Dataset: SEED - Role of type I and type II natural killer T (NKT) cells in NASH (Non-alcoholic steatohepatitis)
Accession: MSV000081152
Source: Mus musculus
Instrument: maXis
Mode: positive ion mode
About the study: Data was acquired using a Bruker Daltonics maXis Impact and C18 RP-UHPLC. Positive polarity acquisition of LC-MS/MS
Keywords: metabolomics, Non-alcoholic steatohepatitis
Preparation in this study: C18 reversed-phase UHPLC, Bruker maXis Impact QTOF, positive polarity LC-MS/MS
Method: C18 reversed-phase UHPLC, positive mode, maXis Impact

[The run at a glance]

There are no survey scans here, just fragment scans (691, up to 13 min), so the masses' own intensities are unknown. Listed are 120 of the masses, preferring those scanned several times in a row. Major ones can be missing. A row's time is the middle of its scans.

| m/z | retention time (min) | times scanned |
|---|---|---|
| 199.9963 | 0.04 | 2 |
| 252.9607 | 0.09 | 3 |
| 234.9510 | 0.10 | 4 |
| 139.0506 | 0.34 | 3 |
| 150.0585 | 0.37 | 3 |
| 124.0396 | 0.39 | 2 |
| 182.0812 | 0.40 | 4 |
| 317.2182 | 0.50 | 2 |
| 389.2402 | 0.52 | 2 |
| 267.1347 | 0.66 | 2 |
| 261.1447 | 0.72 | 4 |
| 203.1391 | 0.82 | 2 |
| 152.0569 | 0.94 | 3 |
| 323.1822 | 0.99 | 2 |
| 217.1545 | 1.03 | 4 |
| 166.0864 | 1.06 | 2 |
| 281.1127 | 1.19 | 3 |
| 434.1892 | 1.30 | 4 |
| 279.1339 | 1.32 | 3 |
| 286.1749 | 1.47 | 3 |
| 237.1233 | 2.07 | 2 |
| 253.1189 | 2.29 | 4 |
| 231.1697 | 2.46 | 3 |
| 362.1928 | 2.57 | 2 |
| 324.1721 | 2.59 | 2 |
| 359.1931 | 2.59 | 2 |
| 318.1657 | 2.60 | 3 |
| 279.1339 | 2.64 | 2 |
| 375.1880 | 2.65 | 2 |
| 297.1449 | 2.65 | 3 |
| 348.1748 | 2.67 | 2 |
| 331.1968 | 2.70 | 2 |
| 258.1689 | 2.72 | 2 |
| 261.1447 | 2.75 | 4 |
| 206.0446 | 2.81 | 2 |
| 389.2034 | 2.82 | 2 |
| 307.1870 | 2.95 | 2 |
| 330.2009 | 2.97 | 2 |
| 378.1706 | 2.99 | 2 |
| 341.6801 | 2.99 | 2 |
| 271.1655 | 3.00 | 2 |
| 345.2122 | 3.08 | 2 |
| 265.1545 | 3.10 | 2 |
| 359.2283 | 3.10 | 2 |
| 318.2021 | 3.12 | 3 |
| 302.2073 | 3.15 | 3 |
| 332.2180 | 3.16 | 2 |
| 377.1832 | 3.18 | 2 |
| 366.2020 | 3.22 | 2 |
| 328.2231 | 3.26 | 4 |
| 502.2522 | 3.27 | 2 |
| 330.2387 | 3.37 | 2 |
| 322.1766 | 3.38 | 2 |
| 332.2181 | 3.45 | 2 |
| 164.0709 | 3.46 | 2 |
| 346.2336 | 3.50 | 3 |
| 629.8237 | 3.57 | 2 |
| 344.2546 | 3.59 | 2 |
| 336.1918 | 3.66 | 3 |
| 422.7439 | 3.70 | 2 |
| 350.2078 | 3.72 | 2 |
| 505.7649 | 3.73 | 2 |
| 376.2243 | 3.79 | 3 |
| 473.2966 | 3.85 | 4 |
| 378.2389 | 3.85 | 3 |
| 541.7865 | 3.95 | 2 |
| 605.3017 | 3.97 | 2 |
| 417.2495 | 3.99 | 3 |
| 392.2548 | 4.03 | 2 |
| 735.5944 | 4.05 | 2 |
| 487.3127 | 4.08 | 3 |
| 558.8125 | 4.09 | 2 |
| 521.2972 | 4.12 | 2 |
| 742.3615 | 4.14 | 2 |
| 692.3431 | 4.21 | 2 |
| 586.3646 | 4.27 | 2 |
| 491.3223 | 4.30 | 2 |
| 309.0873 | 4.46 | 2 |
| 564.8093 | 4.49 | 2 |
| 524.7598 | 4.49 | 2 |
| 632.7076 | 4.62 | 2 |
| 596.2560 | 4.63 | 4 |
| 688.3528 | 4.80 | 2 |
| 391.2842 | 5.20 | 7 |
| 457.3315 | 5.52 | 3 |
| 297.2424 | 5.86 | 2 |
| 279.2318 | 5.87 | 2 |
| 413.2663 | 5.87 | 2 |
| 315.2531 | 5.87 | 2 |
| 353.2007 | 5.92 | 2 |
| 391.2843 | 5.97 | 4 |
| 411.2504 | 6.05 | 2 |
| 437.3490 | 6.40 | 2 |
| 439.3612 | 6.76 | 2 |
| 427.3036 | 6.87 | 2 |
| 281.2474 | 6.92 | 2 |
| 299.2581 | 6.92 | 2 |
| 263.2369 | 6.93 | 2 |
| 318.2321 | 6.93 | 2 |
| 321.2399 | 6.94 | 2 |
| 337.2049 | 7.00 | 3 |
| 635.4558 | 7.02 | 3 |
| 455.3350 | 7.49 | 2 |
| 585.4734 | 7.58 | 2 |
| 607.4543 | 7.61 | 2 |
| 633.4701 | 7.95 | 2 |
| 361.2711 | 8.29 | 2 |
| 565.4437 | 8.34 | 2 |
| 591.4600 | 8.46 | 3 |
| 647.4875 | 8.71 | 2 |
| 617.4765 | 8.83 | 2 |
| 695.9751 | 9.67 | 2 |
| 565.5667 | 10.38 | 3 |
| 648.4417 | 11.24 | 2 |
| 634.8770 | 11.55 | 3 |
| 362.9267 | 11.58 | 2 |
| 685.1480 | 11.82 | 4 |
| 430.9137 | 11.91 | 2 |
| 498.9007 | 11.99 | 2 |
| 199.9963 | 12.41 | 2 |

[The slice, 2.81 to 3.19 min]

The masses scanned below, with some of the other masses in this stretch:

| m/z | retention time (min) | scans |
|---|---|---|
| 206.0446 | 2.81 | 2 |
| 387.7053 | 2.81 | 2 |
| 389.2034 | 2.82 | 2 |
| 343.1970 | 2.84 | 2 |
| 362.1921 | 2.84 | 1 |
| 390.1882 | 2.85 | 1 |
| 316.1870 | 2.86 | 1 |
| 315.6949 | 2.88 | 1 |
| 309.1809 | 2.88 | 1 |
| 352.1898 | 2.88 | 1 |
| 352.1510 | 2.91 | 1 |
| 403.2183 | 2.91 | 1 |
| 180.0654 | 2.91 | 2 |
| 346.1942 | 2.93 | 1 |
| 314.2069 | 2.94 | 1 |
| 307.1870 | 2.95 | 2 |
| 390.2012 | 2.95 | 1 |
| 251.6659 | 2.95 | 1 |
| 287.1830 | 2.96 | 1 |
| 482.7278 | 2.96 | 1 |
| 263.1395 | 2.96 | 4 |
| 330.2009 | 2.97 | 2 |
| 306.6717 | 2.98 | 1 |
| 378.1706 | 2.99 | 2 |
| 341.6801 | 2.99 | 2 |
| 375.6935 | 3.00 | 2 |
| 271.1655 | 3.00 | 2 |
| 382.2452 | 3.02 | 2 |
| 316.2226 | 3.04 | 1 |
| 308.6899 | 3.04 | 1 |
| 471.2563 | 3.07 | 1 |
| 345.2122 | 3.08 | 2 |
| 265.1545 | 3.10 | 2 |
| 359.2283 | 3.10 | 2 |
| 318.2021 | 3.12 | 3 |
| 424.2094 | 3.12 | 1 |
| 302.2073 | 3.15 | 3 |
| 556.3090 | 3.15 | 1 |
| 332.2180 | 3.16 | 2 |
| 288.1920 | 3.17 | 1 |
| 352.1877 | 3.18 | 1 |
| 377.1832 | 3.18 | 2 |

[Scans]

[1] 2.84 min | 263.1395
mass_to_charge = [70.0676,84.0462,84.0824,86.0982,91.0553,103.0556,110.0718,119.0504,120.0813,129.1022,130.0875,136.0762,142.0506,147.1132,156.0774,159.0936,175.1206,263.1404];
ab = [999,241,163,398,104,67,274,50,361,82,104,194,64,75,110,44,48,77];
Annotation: Best ion formula, uncertain: C14H19N2O3+. A better scan would help confirm this. Much of the strong signal is not assigned to this ion.

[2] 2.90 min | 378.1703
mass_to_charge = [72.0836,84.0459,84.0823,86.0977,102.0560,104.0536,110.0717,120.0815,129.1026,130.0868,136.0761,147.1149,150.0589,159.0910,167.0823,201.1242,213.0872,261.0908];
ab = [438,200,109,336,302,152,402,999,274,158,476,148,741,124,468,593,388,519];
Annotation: Low-mass fragments fit 167.0823 C8H11N2O2+, 110.0717 C5H8N3+. Commonly read as 110.0717 (histidine immonium), though other structures fit.

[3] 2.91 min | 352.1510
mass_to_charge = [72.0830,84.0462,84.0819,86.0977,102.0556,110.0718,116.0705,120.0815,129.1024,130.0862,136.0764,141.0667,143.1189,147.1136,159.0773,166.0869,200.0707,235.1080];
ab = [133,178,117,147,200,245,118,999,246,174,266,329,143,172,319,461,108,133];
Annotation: C16H22N3O6+; most likely C16H21N3O6 as [M+H]+. No structure assigned. Estimated probability 0.72.
Peaks: 84.0819 C5H10N+; 102.0556 C4H8NO2+; 110.0718 C5H8N3+; 116.0705 C5H10NO2+; 141.0667 C6H9N2O2+; 143.1189 C7H15N2O+; 159.0773 C6H11N2O3+; 166.0869 C9H12NO2+; 200.0707 C12H10NO2+; 235.1080 C12H15N2O3+
Structure candidates for C16H21N3O6 [M+H]+, most likely first: Gly-Glu-Phe, NCC(=O)NC(CCC(=O)O)C(=O)NC(Cc1ccccc1)C(=O)O 0.10; Glu-Gly-Phe, NC(CCC(=O)O)C(=O)NCC(=O)NC(Cc1ccccc1)C(=O)O 0.04; other 0.86

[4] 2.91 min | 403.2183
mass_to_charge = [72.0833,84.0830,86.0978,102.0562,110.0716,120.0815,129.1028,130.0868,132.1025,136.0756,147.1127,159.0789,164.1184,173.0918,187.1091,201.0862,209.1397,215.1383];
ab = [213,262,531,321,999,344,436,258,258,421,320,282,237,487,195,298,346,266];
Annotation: The ion is C17H31N4O7+. Another ion of the same compound would help confirm this. Estimated probability 0.91.
Peaks: 102.0562 C4H8NO2+; 110.0716 C5H8N3+; 132.1025 C6H14NO2+; 159.0789 C9H9N3+•; 164.1184 C9H14N3+; 173.0918 C7H13N2O3+; 187.1091 C8H15N2O3+

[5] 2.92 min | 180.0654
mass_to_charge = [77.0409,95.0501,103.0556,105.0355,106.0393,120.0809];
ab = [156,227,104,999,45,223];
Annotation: Likely Hippuric acid, O=C(O)CNC(=O)c1ccccc1 (C9H9NO3, [M+H]+). Much of the strong signal is not assigned to this ion.

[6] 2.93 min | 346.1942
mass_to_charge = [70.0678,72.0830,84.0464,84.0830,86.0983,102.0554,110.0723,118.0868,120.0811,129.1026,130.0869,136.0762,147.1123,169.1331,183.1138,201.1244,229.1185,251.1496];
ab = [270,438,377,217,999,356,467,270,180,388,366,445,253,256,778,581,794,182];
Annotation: Low-mass fragments fit 118.0868 C5H12NO2+, 102.0554 C4H8NO2+.

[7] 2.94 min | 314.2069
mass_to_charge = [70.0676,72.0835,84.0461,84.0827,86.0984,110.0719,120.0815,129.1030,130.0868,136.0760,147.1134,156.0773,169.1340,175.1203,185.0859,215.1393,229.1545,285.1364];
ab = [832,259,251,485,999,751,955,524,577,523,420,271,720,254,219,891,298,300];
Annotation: Best ion formula, uncertain: C15H28N3O4+. Another ion of the same compound would help confirm this. Estimated probability 0.78.
Peaks: 110.0719 C5H8N3+; 156.0773 C6H10N3O2+; 169.1340 C9H17N2O+; 229.1545 C11H21N2O3+ (loss of C4H7NO)

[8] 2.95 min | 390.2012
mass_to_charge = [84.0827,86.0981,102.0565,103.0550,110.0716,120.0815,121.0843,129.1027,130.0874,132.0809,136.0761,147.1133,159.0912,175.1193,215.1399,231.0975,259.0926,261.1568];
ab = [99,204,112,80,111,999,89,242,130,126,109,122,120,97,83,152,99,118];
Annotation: Low-mass fragments fit 132.0809 C9H10N+, 110.0716 C5H8N3+, 103.0550 C8H7+.

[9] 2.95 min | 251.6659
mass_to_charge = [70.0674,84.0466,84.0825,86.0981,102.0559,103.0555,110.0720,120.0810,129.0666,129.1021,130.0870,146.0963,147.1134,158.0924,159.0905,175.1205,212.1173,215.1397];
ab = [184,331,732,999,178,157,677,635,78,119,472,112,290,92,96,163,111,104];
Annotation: No annotation.

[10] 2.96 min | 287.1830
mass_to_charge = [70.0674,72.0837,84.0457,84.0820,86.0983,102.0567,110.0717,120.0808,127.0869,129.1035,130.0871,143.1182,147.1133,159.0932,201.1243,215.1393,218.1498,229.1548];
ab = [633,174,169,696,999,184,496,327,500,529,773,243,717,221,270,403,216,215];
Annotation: Low-mass fragments fit 143.1182 C7H15N2O+, 127.0869 C6H11N2O+, 110.0717 C5H8N3+. Commonly read as 110.0717 (histidine immonium), though other structures fit.

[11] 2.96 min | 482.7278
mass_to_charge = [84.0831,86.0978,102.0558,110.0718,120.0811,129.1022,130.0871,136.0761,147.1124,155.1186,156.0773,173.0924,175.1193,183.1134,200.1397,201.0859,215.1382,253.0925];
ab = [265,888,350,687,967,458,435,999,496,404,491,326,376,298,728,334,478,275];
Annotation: Low-mass fragments fit 173.0924 C7H13N2O3+, 156.0773 C6H10N3O2+, 155.1186 C8H15N2O+, 110.0718 C5H8N3+, 102.0558 C4H8NO2+. Commonly read as 110.0718 (histidine immonium), though other structures fit.

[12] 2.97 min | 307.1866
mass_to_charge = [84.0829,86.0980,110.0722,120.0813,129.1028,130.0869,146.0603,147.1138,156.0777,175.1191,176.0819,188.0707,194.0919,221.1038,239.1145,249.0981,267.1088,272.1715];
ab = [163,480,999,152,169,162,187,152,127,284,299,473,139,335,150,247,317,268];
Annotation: Low-mass fragments fit 156.0777 C6H10N3O2+.

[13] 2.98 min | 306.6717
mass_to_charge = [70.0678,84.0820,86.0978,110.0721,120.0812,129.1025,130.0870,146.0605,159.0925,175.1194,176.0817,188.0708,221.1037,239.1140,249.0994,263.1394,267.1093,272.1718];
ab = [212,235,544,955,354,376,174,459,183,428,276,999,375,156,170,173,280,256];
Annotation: Unknown.

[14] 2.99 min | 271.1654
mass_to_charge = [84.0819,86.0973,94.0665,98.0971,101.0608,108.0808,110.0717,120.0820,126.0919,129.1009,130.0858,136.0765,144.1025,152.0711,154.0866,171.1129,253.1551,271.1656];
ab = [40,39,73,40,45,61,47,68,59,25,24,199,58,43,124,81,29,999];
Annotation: C13H23N2O4+; most likely C13H22N2O4 as [M+H]+. No structure assigned. Estimated probability 0.76.
Peaks: 84.0819 C5H10N+; 86.0973 C5H12N+; 98.0971 C6H12N+; 101.0608 C5H9O2+; 108.0808 C7H10N+; 126.0919 C7H12NO+; 144.1025 C7H14NO2+; 152.0711 C8H10NO2+; 154.0866 C8H12NO2+; 171.1129 C8H15N2O2+; 253.1551 C13H21N2O3+ (loss of H2O); 271.1656 precursor
Structure candidates for C13H22N2O4 [M+H]+, most likely first: O=C(O)CCCCN=CCC=NCCCCC(=O)O (in silico) 0.10; other 0.90

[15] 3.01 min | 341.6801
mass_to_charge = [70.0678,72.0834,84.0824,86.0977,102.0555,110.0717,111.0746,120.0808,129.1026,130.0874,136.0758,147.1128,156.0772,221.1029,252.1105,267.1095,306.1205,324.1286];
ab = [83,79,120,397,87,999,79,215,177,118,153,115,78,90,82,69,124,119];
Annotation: Low-mass fragments fit 110.0717 C5H8N3+, 102.0555 C4H8NO2+. Commonly read as 110.0717 (histidine immonium), though other structures fit.

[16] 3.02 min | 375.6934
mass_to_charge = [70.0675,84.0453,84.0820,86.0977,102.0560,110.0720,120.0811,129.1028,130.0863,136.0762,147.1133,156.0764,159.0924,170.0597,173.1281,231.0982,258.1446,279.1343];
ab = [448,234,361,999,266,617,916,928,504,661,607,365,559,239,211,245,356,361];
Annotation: Low-mass fragments fit 159.0924 C10H11N2+, 110.0720 C5H8N3+. Commonly read as 159.0924 (tryptophan immonium), 110.0720 (histidine immonium), though other structures fit.

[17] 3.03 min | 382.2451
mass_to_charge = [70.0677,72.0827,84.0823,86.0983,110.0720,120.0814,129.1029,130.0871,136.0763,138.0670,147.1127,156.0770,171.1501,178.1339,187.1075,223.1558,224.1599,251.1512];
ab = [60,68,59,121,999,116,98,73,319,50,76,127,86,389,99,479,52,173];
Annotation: Tentatively CCC(C)C(NC(=O)C(Cc1cnc[nH]1)NC(=O)C(N)CC(C)C)C(=O)O or a related isomer (C18H31N5O4, [M+H]+). Estimated probability 0.52. Likely class: Polypeptides.
Peaks: 110.0720 C5H8N3+; 138.0670 C6H8N3O+; 156.0770 C6H10N3O2+; 171.1501 C9H19N2O+; 178.1339 C10H16N3+; 187.1075 C8H15N2O3+; 223.1558 C11H19N4O+; 251.1512 C12H19N4O2+

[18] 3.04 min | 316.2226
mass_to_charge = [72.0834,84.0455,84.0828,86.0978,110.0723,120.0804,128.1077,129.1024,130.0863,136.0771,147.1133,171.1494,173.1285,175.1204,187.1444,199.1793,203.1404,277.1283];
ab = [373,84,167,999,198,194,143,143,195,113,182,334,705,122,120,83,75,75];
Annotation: C15H30N3O4+; most likely C15H29N3O4 as [M+H]+. No structure assigned. Estimated probability 0.94.
Peaks: 84.0455 C4H6NO+; 110.0723 C5H8N3+; 128.1077 C7H14NO+; 171.1494 C9H19N2O+; 173.1285 C8H17N2O2+; 187.1444 C9H19N2O2+; 203.1404 C9H19N2O3+

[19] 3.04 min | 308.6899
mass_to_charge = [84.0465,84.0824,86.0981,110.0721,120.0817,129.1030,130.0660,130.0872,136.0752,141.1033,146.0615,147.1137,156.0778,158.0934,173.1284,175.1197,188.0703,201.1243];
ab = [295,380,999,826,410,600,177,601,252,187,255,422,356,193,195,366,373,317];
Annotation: Unassigned.

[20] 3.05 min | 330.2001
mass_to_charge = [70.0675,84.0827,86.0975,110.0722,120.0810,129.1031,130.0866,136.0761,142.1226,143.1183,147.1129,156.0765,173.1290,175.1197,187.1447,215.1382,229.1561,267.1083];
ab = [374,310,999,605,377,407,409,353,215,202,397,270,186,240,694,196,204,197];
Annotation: Low-mass fragments fit 173.1290 C8H17N2O2+, 143.1183 C7H15N2O+, 142.1226 C8H16NO+.

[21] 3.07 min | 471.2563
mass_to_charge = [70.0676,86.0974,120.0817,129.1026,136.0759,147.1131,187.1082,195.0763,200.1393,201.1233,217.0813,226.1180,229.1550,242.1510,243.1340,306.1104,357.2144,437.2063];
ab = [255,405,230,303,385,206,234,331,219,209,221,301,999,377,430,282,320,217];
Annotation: C20H35N6O7+; most likely C20H34N6O7 as [M+H]+. No structure assigned. Estimated probability 0.91.
Peaks: 86.0974 C5H12N+; 187.1082 C8H15N2O3+; 195.0763 C9H11N2O3+; 200.1393 C9H18N3O2+; 201.1233 C9H17N2O3+; 217.0813 C6H11N5O4+•; 226.1180 C8H14N6O2+•; 229.1550 C11H21N2O3+; 242.1510 C11H20N3O3+; 243.1340 C11H19N2O4+; 306.1104 C16H18O6+•; 357.2144 C16H29N4O5+
Structure candidates for C20H34N6O7 [M+H]+, most likely first: CC(C)CC(NC(=O)C(CCC(N)=O)NC(=O)C1CCCN1C(=O)C(N)CC(N)=O)C(=O)O (in silico) 0.06; CCC(C)C(NC(=O)C(CCC(N)=O)NC(=O)C1CCCN1C(=O)C(N)CC(N)=O)C(=O)O (in silico) 0.06; other 0.88

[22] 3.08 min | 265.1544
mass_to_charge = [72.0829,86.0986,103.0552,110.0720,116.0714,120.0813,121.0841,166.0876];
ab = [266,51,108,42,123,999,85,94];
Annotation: C14H21N2O3+; most likely C14H20N2O3 as [M+H]+. No structure assigned. Estimated probability 0.97. Likely class: Carboxylic acids and derivatives.
Peaks: 103.0552 C8H7+; 116.0714 C5H10NO2+; 166.0876 C9H12NO2+ (loss of C5H9NO)
Structure candidates for C14H20N2O3 [M+H]+, most likely first: Valylphenylalanine, CC(C)C(N)C(=O)NC(Cc1ccccc1)C(=O)O 0.10; other 0.90

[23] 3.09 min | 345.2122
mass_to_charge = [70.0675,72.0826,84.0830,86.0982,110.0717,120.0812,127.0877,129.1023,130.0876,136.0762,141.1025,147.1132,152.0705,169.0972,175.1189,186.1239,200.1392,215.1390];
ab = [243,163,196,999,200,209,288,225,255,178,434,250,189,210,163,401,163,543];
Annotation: C15H29N4O5+; most likely C15H28N4O5 as [M+H]+. No structure assigned. Estimated probability 0.92.
Peaks: 110.0717 C5H8N3+; 127.0877 C6H11N2O+; 141.1025 C7H13N2O+; 152.0705 C8H10NO2+; 169.0972 C8H13N2O2+; 175.1189 C6H15N4O2+; 186.1239 C8H16N3O2+; 200.1392 C9H18N3O2+
Structure candidates for C15H28N4O5 [M+H]+, most likely first: Asn-Val-Leu, CC(C)CC(NC(=O)C(NC(=O)C(N)CC(N)=O)C(C)C)C(=O)O 0.19; Asn-Val-Ile, CCC(C)C(NC(=O)C(NC(=O)C(N)CC(N)=O)C(C)C)C(=O)O 0.05; other 0.76

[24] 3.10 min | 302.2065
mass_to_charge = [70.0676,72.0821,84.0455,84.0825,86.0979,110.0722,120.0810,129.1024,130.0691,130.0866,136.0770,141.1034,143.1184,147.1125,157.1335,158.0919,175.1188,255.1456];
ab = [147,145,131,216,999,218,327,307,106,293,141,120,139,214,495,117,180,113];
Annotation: C14H28N3O4+; most likely C14H27N3O4 as [M+H]+. No structure assigned. A better scan would help confirm this. Estimated probability 0.79.
Peaks: 84.0455 C4H6NO+; 110.0722 C5H8N3+; 141.1034 C7H13N2O+; 143.1184 C7H15N2O+; 157.1335 C8H17N2O+
Structure candidates for C14H27N3O4 [M+H]+, most likely first: Ala-Leu-Val, CC(C)CC(NC(=O)C(C)N)C(=O)NC(C(=O)O)C(C)C 0.09; Ala-Ile-Val, CCC(C)C(NC(=O)C(C)N)C(=O)NC(C(=O)O)C(C)C 0.08; other 0.83

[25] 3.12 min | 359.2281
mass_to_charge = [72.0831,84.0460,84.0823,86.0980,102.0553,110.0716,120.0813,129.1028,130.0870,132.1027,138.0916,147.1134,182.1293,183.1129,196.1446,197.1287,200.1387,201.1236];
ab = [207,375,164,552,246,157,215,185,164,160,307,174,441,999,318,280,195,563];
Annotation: Tentatively Gln-Val-Leu, CC(C)CC(NC(=O)C(NC(=O)C(N)CCC(N)=O)C(C)C)C(=O)O or a related isomer (C16H30N4O5, [M+H]+). Estimated probability 0.51.
Peaks: 102.0553 C4H8NO2+; 110.0716 C5H8N3+; 132.1027 C6H14NO2+; 138.0916 C8H12NO+; 182.1293 C9H16N3O+; 183.1129 C9H15N2O2+; 196.1446 C10H18N3O+; 197.1287 C10H17N2O2+; 201.1236 C9H17N2O3+
Structure candidates for C16H30N4O5 [M+H]+, most likely first: Gln-Val-Leu, CC(C)CC(NC(=O)C(NC(=O)C(N)CCC(N)=O)C(C)C)C(=O)O 0.28; Gln-Val-Ile, CCC(C)C(NC(=O)C(NC(=O)C(N)CCC(N)=O)C(C)C)C(=O)O 0.08; other 0.64

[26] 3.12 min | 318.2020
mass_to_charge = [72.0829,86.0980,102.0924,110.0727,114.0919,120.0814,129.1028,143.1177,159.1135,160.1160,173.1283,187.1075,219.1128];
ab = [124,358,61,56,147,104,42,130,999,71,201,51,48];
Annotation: C14H28N3O5+; most likely C14H27N3O5 as [M+H]+. No structure assigned. Estimated probability 0.95. Likely class: Carboxylic acids and derivatives.
Peaks: 102.0924 C5H12NO+; 114.0919 C6H12NO+; 143.1177 C7H15N2O+; 159.1135 C7H15N2O2+; 173.1283 C8H17N2O2+; 187.1075 C8H15N2O3+; 219.1128 C12H15N2O2+
Structure candidates for C14H27N3O5 [M+H]+, most likely first: Ser-Val-Ile, CCC(C)C(NC(=O)C(NC(=O)C(N)CO)C(C)C)C(=O)O 0.20; Ser-Val-Leu, CC(C)CC(NC(=O)C(NC(=O)C(N)CO)C(C)C)C(=O)O 0.15; Ser-Leu-Val, CC(C)CC(NC(=O)C(N)CO)C(=O)NC(C(=O)O)C(C)C 0.07; other 0.58

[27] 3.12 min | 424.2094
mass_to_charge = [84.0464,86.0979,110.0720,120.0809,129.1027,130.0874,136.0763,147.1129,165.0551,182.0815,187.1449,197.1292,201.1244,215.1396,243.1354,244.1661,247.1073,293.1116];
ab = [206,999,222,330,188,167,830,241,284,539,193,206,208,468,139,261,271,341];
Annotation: The ion is C20H30N3O7+. Estimated probability 0.97. Likely class: Polypeptides.
Peaks: 110.0720 C5H8N3+; 165.0551 C9H9O3+; 182.0815 C9H12NO3+; 187.1449 C9H19N2O2+; 197.1292 C10H17N2O2+; 201.1244 C9H17N2O3+; 243.1354 C11H19N2O4+; 244.1661 C11H22N3O3+

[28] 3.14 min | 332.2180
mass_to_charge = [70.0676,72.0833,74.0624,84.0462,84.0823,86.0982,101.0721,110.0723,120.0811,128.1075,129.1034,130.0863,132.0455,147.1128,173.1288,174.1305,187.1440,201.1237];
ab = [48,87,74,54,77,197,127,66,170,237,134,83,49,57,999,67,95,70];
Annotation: C15H30N3O5+; most likely C15H29N3O5 as [M+H]+. No structure assigned. Estimated probability 0.97. Likely class: Carboxylic acids and derivatives.
Peaks: 101.0721 C4H9N2O+; 110.0723 C5H8N3+; 128.1075 C7H14NO+; 132.0455 C8H6NO+; 173.1288 C8H17N2O2+; 187.1440 C9H19N2O2+; 201.1237 C9H17N2O3+
Structure candidates for C15H29N3O5 [M+H]+, most likely first: Thr-Val-Ile, CCC(C)C(NC(=O)C(NC(=O)C(N)C(C)O)C(C)C)C(=O)O 0.19; Thr-Val-Leu, CC(C)CC(NC(=O)C(NC(=O)C(N)C(C)O)C(C)C)C(=O)O 0.17; other 0.64

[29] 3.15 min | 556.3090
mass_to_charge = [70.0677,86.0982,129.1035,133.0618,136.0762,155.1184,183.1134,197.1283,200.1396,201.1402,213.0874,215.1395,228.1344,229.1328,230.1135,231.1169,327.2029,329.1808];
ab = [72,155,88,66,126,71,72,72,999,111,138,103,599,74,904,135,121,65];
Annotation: C24H42N7O8+; most likely C24H41N7O8 as [M+H]+. No structure assigned. Estimated probability 0.93.
Peaks: 133.0618 C4H9N2O3+; 155.1184 C8H15N2O+; 183.1134 C9H15N2O2+; 197.1283 C10H17N2O2+; 200.1396 C9H18N3O2+; 213.0874 C9H13N2O4+; 228.1344 C10H18N3O3+; 230.1135 C9H16N3O4+
Structure candidates for C24H41N7O8 [M+H]+, most likely first: CCC(C)C(NC(=O)C(N)CC(N)=O)C(=O)NC(C(=O)N1CCCC1C(=O)NC(CC(N)=O)C(=O)O)C(C)C (in silico) 0.12; CC(C)CC(NC(=O)C(N)CC(N)=O)C(=O)NC(C(=O)N1CCCC1C(=O)NC(CC(N)=O)C(=O)O)C(C)C (in silico) 0.03; other 0.85

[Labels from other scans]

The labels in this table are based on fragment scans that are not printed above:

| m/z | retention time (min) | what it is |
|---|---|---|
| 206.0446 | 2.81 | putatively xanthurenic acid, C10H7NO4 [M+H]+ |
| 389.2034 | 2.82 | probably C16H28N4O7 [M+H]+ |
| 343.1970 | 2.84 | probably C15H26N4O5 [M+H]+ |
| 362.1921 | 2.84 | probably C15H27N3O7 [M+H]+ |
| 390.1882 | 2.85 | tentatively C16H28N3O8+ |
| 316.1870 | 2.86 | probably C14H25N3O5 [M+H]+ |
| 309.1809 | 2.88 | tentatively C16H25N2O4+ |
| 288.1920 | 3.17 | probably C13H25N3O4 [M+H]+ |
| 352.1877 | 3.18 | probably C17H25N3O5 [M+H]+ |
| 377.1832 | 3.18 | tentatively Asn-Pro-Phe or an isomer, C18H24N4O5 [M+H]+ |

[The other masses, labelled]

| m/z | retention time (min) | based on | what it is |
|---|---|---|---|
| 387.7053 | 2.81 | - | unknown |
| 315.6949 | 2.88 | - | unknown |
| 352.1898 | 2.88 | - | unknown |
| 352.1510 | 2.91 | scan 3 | probably C16H21N3O6 [M+H]+ |
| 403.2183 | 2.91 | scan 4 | probably C17H31N4O7+ |
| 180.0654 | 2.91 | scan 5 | likely Hippuric acid, C9H9NO3 [M+H]+ (the spectrum may be mixed) |
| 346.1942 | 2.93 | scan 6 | unknown |
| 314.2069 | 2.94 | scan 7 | tentatively C15H28N3O4+ |
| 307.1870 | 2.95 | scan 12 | unknown |
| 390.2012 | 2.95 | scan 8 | unknown |
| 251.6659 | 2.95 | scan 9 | unknown |
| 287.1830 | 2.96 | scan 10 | unknown |
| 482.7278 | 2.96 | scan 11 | unknown |
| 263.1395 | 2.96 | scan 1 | tentatively C14H19N2O3+ (the spectrum may be mixed) |
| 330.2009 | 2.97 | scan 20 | unknown |
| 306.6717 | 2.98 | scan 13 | unknown |
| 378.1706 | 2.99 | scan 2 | unknown |
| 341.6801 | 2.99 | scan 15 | unknown |
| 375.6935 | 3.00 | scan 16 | unknown |
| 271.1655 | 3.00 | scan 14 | probably C13H22N2O4 [M+H]+ |
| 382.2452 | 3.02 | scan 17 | tentatively CCC(C)C(NC(=O)C(Cc1cnc[nH]1)NC(=O)C(N)CC(C)C)C(=O)O or an isomer, C18H31N5O4 [M+H]+ |
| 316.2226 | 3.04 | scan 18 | probably C15H29N3O4 [M+H]+ |
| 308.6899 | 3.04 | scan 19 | unknown |
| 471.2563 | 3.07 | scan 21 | probably C20H34N6O7 [M+H]+ |
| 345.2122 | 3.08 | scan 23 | probably C15H28N4O5 [M+H]+ |
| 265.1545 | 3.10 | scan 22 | probably C14H20N2O3 [M+H]+ |
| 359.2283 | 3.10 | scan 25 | tentatively Gln-Val-Leu or an isomer, C16H30N4O5 [M+H]+ |
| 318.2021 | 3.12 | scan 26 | probably C14H27N3O5 [M+H]+ |
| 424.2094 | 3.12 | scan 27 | C20H30N3O7+ |
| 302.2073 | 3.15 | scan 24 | probably C14H27N3O4 [M+H]+ |
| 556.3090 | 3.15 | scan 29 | probably C24H41N7O8 [M+H]+ |
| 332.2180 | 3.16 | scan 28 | probably C15H29N3O5 [M+H]+ |